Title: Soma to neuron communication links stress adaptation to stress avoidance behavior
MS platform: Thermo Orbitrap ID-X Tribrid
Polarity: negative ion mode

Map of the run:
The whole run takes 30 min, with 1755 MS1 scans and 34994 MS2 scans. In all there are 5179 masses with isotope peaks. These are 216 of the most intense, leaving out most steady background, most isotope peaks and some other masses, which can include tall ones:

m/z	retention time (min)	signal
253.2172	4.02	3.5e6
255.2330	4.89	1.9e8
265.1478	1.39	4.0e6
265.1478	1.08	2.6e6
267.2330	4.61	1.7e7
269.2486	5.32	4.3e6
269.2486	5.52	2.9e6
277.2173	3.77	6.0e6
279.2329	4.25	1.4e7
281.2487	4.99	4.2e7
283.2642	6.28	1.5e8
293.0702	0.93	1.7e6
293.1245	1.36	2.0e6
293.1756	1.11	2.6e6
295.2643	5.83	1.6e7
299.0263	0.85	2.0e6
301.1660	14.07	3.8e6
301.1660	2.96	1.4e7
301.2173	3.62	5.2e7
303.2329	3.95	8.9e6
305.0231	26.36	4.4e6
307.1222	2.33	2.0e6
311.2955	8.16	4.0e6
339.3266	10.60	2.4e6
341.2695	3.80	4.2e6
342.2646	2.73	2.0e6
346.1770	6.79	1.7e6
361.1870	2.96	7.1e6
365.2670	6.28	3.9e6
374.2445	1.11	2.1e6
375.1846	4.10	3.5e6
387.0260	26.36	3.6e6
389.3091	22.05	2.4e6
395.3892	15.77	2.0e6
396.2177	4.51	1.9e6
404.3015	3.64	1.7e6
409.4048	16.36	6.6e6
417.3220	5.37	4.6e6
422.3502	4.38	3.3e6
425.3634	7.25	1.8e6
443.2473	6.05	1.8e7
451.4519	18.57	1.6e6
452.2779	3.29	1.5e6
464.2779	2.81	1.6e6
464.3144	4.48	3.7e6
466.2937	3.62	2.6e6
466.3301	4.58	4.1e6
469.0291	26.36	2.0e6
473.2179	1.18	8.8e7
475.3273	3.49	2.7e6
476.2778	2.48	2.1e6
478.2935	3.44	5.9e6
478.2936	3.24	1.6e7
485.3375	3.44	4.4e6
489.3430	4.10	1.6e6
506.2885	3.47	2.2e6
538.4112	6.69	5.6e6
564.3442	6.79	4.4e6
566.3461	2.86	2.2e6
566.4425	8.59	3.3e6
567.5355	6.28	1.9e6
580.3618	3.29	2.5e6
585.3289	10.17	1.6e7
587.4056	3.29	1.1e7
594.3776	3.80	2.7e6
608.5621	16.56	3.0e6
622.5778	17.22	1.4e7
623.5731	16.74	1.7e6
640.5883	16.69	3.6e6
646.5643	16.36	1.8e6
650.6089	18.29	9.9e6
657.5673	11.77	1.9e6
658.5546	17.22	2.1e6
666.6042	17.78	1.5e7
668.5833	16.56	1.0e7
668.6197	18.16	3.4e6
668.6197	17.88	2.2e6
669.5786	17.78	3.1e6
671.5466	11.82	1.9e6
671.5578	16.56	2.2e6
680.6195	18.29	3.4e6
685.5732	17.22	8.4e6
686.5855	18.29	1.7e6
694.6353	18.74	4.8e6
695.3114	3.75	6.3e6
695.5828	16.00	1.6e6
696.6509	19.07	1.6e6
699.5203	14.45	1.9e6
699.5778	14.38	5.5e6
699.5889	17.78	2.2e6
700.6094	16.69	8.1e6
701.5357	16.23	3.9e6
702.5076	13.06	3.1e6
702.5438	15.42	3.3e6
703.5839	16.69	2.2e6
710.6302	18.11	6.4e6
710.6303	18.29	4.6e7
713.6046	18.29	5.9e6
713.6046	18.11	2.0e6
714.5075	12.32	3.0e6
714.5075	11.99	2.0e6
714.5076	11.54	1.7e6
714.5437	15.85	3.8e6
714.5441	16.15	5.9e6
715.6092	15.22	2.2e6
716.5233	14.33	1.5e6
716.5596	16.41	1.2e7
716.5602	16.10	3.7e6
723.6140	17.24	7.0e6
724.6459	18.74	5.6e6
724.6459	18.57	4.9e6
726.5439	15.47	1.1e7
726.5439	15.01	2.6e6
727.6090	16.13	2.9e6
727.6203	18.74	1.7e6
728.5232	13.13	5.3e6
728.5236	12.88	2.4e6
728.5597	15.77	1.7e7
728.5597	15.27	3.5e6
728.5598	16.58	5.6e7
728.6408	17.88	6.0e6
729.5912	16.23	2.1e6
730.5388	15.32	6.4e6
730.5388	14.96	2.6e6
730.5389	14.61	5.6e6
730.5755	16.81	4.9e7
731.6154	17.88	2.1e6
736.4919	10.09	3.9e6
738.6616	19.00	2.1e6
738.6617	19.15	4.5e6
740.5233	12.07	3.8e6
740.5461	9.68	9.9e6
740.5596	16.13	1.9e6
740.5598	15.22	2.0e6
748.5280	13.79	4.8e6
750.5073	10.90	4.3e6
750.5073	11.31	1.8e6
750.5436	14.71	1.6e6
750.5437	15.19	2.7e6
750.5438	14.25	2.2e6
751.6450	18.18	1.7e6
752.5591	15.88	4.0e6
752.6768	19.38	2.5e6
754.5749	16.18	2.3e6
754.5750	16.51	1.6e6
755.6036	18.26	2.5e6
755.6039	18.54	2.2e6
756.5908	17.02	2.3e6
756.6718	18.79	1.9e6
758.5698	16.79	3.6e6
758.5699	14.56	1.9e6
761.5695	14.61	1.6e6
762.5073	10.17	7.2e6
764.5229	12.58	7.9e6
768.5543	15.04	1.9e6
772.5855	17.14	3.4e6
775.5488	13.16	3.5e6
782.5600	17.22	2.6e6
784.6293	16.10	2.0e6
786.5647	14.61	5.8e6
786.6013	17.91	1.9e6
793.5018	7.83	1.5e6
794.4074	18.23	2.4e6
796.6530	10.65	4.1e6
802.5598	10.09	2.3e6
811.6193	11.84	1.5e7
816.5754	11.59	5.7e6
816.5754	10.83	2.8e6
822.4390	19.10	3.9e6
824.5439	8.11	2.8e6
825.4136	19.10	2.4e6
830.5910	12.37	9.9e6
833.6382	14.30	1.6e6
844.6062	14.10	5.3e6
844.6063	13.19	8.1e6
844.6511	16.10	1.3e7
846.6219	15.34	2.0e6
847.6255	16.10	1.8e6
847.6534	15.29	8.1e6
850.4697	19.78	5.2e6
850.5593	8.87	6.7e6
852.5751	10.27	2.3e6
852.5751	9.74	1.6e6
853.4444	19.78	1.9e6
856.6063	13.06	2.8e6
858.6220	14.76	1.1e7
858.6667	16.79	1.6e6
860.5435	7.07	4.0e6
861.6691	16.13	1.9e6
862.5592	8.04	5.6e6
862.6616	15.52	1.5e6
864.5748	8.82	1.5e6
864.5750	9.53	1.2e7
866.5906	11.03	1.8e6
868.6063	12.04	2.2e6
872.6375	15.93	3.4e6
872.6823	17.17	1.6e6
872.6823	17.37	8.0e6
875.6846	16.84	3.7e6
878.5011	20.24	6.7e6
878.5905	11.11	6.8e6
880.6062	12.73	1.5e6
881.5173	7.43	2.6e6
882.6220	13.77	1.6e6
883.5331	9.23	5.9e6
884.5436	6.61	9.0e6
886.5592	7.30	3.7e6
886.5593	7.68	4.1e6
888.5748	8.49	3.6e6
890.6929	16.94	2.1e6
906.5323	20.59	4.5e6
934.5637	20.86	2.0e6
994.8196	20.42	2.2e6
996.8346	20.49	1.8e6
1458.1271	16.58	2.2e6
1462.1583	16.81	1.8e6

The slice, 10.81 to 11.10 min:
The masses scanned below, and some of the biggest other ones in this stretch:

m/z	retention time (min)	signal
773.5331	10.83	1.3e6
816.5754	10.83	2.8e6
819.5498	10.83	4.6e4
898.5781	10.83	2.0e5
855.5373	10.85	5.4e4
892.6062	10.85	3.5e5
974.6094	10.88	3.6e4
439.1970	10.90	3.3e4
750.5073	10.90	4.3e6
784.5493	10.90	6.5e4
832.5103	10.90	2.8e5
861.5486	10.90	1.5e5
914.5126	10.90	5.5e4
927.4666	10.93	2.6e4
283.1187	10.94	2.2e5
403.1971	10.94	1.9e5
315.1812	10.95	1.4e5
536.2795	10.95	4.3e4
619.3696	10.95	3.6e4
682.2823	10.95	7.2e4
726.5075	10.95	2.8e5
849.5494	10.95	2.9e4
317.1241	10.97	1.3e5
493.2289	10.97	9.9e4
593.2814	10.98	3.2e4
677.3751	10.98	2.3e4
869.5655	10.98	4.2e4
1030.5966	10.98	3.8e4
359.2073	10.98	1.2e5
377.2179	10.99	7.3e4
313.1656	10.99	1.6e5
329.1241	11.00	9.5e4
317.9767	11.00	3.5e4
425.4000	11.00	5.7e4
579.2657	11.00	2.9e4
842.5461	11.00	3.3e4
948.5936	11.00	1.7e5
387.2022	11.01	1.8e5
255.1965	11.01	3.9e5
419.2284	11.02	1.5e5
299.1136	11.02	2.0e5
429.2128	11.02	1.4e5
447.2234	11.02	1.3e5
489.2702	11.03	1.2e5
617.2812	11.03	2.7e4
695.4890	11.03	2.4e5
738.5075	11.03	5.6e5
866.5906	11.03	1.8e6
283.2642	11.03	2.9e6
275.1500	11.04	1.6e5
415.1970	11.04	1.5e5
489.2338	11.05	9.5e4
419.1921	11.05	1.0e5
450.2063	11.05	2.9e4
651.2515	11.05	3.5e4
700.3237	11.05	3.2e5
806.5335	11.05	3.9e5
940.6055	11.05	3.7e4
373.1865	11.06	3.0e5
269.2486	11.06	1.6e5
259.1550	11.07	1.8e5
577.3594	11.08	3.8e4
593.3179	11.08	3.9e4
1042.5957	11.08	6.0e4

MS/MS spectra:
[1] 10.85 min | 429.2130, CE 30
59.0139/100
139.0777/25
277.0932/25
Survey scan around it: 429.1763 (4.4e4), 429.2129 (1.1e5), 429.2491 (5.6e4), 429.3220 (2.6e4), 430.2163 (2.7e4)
Ion formula probably C21H33O9-. This scan alone may not settle the call. The spectrum may be mixed.
Annotated peaks: 59.0139 C2H3O2-; 277.0932 C11H17O8- loss of C10H16O

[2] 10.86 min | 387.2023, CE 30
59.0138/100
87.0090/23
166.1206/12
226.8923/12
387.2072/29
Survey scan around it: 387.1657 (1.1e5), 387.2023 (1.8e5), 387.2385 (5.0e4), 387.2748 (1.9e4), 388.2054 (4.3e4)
Ion formula probably C19H31O8-. The spectrum may be mixed.
Annotated peaks: 59.0138 C2H3O2-; 87.0090 C3H3O3-

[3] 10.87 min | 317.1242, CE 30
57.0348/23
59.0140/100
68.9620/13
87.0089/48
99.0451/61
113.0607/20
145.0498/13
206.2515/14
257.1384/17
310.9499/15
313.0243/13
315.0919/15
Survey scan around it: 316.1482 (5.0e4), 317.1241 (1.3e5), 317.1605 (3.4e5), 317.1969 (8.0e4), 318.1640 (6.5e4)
Ion formula probably C14H21O8-. The spectrum may be mixed.
Annotated peaks: 57.0348 C3H5O-; 59.0140 C2H3O2-; 87.0089 C3H3O3-; 99.0451 C5H7O2-; 113.0607 C6H9O2-; 145.0498 C6H9O4- loss of C8H12O4

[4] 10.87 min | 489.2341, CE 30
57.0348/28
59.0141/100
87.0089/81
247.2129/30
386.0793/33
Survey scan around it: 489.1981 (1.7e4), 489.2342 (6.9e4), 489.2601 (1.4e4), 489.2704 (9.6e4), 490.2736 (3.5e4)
Ion formula probably C23H37O11-. The spectrum may be mixed.
Annotated peaks: 57.0348 C3H5O-; 59.0141 C2H3O2-; 87.0089 C3H3O3-

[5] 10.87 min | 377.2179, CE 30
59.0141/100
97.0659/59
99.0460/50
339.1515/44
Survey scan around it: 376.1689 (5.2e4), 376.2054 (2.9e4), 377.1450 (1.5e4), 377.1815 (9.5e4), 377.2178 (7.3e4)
Ion formula probably C18H33O8-. The spectrum may be mixed.
Annotated peaks: 59.0141 C2H3O2-; 97.0659 C6H9O-; 99.0460 C5H7O2-

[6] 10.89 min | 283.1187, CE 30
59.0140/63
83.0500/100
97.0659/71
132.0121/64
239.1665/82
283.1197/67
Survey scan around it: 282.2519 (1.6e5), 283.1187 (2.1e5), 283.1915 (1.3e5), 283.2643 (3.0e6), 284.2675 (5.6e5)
Ion formula probably C14H19O6-. This scan alone may not settle the call. The spectrum may be mixed.
Annotated peaks: 59.0140 C2H3O2-; 83.0500 C5H7O-; 97.0659 C6H9O- loss of C8H10O5; 283.1197 C14H19O6- (precursor)

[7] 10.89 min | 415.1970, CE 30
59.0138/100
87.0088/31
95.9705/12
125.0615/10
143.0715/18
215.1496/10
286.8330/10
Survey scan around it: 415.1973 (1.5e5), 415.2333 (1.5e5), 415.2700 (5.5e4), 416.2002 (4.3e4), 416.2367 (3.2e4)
Ion formula probably C20H31O9-. The spectrum may be mixed.
Annotated peaks: 59.0138 C2H3O2-; 87.0088 C3H3O3-; 125.0615 C7H9O2-; 143.0715 C7H11O3-

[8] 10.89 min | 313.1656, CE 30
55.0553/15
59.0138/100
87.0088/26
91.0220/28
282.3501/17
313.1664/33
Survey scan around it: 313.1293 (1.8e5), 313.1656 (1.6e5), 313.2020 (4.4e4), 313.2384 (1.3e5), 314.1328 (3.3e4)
Ion formula probably C16H25O6-. This scan alone may not settle the call. The spectrum may be mixed.
Annotated peaks: 55.0553 C4H7-; 59.0138 C2H3O2-; 87.0088 C3H3O3-; 313.1664 C16H25O6- (precursor)

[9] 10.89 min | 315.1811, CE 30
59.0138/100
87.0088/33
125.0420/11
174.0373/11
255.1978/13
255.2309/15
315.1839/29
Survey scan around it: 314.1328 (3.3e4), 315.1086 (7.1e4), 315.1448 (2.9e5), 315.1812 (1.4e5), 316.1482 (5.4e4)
Ion formula probably C16H27O6-. The spectrum may be mixed.
Annotated peaks: 59.0138 C2H3O2-; 87.0088 C3H3O3-; 315.1839 C16H27O6- (precursor)

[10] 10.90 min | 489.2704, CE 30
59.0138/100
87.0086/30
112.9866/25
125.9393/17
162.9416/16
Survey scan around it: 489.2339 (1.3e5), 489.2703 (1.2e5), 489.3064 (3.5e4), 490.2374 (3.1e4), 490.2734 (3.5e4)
Ion formula probably C24H41O10-. Another ion of the same compound would help confirm this. The spectrum may be mixed.
Annotated peaks: 59.0138 C2H3O2-; 87.0086 C3H3O3-

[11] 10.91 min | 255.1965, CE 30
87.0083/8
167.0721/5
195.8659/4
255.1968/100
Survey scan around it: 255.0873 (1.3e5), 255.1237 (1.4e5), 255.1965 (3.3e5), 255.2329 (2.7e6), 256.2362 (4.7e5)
Ion formula C15H27O3-; adduct and structure open. The spectrum may be mixed.

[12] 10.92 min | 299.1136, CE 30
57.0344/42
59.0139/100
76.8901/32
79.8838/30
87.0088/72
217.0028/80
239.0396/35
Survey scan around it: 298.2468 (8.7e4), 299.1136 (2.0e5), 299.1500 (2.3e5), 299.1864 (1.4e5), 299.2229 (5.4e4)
Ion formula probably C14H19O7-. This scan alone may not settle the call. The spectrum may be mixed.
Annotated peaks: 57.0344 C3H5O-; 59.0139 C2H3O2-; 87.0088 C3H3O3-

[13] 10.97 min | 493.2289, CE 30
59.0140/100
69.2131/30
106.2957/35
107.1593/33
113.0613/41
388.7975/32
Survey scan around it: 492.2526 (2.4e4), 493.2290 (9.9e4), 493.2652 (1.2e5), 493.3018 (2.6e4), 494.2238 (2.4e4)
Ion formula probably C22H37O12-. Another ion of the same compound would help confirm this. The spectrum may be mixed.
Annotated peaks: 59.0140 C2H3O2-; 113.0613 C6H9O2-

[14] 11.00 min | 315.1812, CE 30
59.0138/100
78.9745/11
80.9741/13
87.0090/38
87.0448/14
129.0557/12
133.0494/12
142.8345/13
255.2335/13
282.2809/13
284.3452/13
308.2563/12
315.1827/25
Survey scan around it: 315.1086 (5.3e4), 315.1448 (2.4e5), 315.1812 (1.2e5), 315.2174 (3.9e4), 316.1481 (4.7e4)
Ion formula C16H27O6-; adduct and structure open. This scan alone may not settle the call. The spectrum may be mixed.
Annotated peaks: 59.0138 C2H3O2-; 87.0090 C3H3O3-; 87.0448 C4H7O2-; 129.0557 C6H9O3- loss of C10H18O3; 315.1827 C16H27O6- (precursor)

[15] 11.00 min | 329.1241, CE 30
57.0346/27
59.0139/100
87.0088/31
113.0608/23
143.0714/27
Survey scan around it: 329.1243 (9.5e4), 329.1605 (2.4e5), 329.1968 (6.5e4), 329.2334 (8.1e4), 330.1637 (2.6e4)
Ion formula C15H21O8-; adduct and structure open.
Annotated peaks: 57.0346 C3H5O-; 59.0139 C2H3O2-; 87.0088 C3H3O3-; 113.0608 C6H9O2-; 143.0714 C7H11O3- loss of C8H10O5

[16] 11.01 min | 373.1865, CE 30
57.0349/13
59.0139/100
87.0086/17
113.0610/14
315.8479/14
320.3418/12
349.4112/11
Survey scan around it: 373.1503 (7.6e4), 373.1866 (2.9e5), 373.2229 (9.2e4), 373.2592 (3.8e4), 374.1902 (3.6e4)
Ion formula C18H29O8-; adduct and structure open.
Annotated peaks: 57.0349 C3H5O-; 59.0139 C2H3O2-; 87.0086 C3H3O3-; 113.0610 C6H9O2-

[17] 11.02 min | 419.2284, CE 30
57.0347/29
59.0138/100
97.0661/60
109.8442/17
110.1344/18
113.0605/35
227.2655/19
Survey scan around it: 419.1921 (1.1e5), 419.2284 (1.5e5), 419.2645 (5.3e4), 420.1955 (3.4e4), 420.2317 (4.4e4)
Ion formula C20H35O9-; adduct and structure open.
Annotated peaks: 57.0347 C3H5O-; 59.0138 C2H3O2-; 97.0661 C6H9O-; 113.0605 C6H9O2-

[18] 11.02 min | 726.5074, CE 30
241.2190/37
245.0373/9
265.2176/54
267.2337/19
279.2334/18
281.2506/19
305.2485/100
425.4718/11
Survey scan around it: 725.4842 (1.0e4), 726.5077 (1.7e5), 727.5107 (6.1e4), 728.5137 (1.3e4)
Ion formula probably C40H73NO8P-.
Annotated peaks: 245.0373 C13H10O3P-; 265.2176 C17H29O2-; 267.2337 C17H31O2-; 279.2334 C18H31O2-; 305.2485 C20H33O2-; 425.4718 C29H61O-

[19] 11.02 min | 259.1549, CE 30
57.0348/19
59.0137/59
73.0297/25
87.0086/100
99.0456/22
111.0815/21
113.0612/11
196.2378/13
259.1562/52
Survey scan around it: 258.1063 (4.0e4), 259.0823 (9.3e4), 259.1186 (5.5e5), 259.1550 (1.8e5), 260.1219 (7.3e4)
Ion formula C13H23O5-; adduct and structure open.
Annotated peaks: 57.0348 C3H5O-; 59.0137 C2H3O2-; 73.0297 C3H5O2- loss of C10H18O3; 87.0086 C3H3O3- loss of C10H20O2; 99.0456 C5H7O2- loss of C8H16O3; 111.0815 C7H11O- loss of C6H12O4; 113.0612 C6H9O2- loss of C7H14O3; 259.1562 C13H23O5- (precursor)

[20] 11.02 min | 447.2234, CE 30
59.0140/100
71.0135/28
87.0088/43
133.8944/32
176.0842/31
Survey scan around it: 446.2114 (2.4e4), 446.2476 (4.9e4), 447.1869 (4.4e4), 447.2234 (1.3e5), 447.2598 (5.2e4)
Ion formula C21H35O10-; adduct and structure open. Class: Prenol lipids.
Annotated peaks: 59.0140 C2H3O2-; 71.0135 C3H3O2-; 87.0088 C3H3O3-; 176.0842 C11H12O2-•

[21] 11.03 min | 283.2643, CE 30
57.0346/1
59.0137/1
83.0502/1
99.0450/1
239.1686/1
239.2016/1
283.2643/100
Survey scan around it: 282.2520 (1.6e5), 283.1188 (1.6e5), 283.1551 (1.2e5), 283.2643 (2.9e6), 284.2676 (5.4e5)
Ion formula C18H35O2-; adduct and structure open. Class: Fatty Acyls. May be an in-source fragment.
Annotated peaks: 57.0346 C3H5O-; 59.0137 C2H3O2-; 83.0502 C5H7O-; 99.0450 C5H7O2- loss of C13H28; 239.2016 C15H27O2- loss of C3H8; 283.2643 C18H35O2- (precursor)

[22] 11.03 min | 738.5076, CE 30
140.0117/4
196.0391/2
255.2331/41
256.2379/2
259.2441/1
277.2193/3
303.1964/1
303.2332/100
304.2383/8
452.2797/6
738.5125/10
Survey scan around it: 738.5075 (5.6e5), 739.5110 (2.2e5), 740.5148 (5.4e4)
The fragments point to phosphatidylethanolamine: PE 16:0_20:4, C41H74NO8P, [M-H]-. Chain lengths come from the fragments; sn-positions and double-bond positions are open.
Annotated peaks: 255.2331 C16H31O2-; 303.2332 C20H31O2-; 452.2797 C21H43NO7P-; 738.5125 C41H73NO8P- (precursor)

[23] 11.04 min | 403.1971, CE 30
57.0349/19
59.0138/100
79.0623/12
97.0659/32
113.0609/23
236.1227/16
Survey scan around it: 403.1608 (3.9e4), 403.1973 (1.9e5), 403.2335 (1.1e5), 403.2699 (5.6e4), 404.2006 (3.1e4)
Ion formula C19H31O9-; adduct and structure open.
Annotated peaks: 57.0349 C3H5O-; 59.0138 C2H3O2-; 97.0659 C6H9O-; 113.0609 C6H9O2-

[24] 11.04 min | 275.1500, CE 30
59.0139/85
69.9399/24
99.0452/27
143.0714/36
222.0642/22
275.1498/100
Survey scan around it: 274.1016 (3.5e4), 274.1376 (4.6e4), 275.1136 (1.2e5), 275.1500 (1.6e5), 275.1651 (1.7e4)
Ion formula C13H23O6-; adduct and structure open.
Annotated peaks: 59.0139 C2H3O2-; 99.0452 C5H7O2- loss of C8H16O4; 143.0714 C7H11O3- loss of C6H12O3; 275.1498 C13H23O6- (precursor)

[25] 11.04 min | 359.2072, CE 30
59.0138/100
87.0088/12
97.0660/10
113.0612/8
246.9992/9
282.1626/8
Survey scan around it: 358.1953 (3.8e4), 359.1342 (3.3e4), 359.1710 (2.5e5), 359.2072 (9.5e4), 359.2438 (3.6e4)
Ion formula C18H31O7-; adduct and structure open.
Annotated peaks: 59.0138 C2H3O2-; 87.0088 C3H3O3-; 97.0660 C6H9O-; 113.0612 C6H9O2-

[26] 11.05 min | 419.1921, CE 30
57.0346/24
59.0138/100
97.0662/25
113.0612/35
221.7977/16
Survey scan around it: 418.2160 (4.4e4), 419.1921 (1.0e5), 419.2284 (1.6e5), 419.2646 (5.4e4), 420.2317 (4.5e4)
Ion formula probably C19H31O10-. Another ion of the same compound would help confirm this. The spectrum may be mixed.
Annotated peaks: 57.0346 C3H5O-; 59.0138 C2H3O2-; 97.0662 C6H9O-; 113.0612 C6H9O2-

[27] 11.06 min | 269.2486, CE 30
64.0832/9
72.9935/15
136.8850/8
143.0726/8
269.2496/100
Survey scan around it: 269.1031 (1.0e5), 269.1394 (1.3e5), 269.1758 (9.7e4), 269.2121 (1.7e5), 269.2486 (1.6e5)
Ion formula C17H33O2-; adduct and structure open. May be an in-source fragment. The spectrum may be mixed.

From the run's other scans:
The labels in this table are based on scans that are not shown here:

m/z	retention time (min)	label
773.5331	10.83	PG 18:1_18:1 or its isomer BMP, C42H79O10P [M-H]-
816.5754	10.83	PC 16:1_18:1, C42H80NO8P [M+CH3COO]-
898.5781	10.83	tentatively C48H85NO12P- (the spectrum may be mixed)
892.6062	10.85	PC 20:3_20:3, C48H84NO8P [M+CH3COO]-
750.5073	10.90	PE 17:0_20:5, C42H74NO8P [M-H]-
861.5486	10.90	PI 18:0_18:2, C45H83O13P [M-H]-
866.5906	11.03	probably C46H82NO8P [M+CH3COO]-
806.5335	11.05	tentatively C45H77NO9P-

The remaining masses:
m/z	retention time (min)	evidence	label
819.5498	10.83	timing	probably [M+NO3]- of the molecule that gives 816.5754 (PC 16:1_18:1)
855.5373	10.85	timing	probably [M-H+CH3COONa]- of the molecule that gives 773.5331 (PG 18:1_18:1 or its isomer BMP)
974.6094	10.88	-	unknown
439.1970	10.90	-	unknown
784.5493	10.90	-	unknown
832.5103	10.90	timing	probably [M-H+CH3COONa]- of the molecule that gives 750.5073 (PE 17:0_20:5)
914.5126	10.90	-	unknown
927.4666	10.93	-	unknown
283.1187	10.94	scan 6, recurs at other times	tentatively C14H19O6- (the spectrum may be mixed) (perhaps background, or a peak's tail)
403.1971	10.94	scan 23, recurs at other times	C19H31O9- (perhaps background, or a peak's tail)
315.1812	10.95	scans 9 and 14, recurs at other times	tentatively C16H27O6- (the spectrum may be mixed) (perhaps background, or a peak's tail)
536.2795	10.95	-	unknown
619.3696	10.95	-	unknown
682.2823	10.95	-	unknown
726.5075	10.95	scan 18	tentatively C40H73NO8P-
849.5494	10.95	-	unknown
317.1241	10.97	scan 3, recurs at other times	tentatively C14H21O8- (the spectrum may be mixed) (perhaps background, or a peak's tail)
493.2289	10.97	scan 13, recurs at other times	tentatively C22H37O12- (the spectrum may be mixed) (perhaps background, or a peak's tail)
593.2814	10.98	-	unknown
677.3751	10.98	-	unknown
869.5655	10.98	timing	probably [M+NO3]- of the molecule that gives 866.5906 (C46H82NO8P)
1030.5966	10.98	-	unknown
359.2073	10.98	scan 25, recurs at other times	C18H31O7- (perhaps background, or a peak's tail)
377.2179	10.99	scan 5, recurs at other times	tentatively C18H33O8- (the spectrum may be mixed) (perhaps background, or a peak's tail)
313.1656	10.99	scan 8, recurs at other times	tentatively C16H25O6- (the spectrum may be mixed) (perhaps background, or a peak's tail)
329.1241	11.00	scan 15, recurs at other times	C15H21O8- (perhaps background, or a peak's tail)
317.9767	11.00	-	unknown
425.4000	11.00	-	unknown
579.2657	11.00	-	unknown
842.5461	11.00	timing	probably [M+Cl]- of the molecule that gives 866.5906 (C46H82NO8P)
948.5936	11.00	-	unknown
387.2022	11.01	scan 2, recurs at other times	tentatively C19H31O8- (the spectrum may be mixed) (perhaps background, or a peak's tail)
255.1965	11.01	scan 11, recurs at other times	probably C15H27O3- (the spectrum may be mixed) (perhaps background, or a peak's tail)
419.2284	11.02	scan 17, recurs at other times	C20H35O9- (perhaps background, or a peak's tail)
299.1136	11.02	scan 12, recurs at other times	tentatively C14H19O7- (the spectrum may be mixed) (perhaps background, or a peak's tail)
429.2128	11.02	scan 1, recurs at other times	tentatively C21H33O9- (the spectrum may be mixed) (perhaps background, or a peak's tail)
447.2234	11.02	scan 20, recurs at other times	C21H35O10- (perhaps background, or a peak's tail)
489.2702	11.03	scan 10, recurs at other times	tentatively C24H41O10- (the spectrum may be mixed) (perhaps background, or a peak's tail)
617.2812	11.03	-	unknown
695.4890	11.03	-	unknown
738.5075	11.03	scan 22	PE 16:0_20:4, C41H74NO8P [M-H]-
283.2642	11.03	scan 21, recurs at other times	C18H35O2- (perhaps background, or a peak's tail)
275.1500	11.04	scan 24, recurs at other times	C13H23O6- (perhaps background, or a peak's tail)
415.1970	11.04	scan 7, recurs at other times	tentatively C20H31O9- (the spectrum may be mixed) (perhaps background, or a peak's tail)
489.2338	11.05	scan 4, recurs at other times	tentatively C23H37O11- (the spectrum may be mixed) (perhaps background, or a peak's tail)
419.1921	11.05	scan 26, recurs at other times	tentatively C19H31O10- (the spectrum may be mixed) (perhaps background, or a peak's tail)
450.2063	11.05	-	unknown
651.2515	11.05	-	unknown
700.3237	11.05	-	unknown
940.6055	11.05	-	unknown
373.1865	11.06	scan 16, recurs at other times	C18H29O8- (perhaps background, or a peak's tail)
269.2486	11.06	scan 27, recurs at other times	probably C17H33O2- (the spectrum may be mixed) (perhaps background, or a peak's tail)
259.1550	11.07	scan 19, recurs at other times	C13H23O5- (perhaps background, or a peak's tail)
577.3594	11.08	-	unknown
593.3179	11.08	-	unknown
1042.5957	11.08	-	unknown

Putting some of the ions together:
- At 10.83 min, 2 masses probably come from one molecule, PC 16:1_18:1 (C42H80NO8P): 816.5754 [M+CH3COO]- and 819.5498 [M+NO3]-.
- At 10.83 min, 2 masses probably come from one molecule, PG 18:1_18:1 or its isomer BMP (C42H79O10P): 773.5331 [M-H]- and 855.5373 [M-H+CH3COONa]-.
- At 10.90 min, 2 masses probably come from one molecule, PE 17:0_20:5 (C42H74NO8P): 750.5073 [M-H]- and 832.5103 [M-H+CH3COONa]-.
- At 11.03 min, 3 masses probably come from one molecule, C46H82NO8P: 866.5906 [M+CH3COO]-, 842.5461 [M+Cl]- and 869.5655 [M+NO3]-.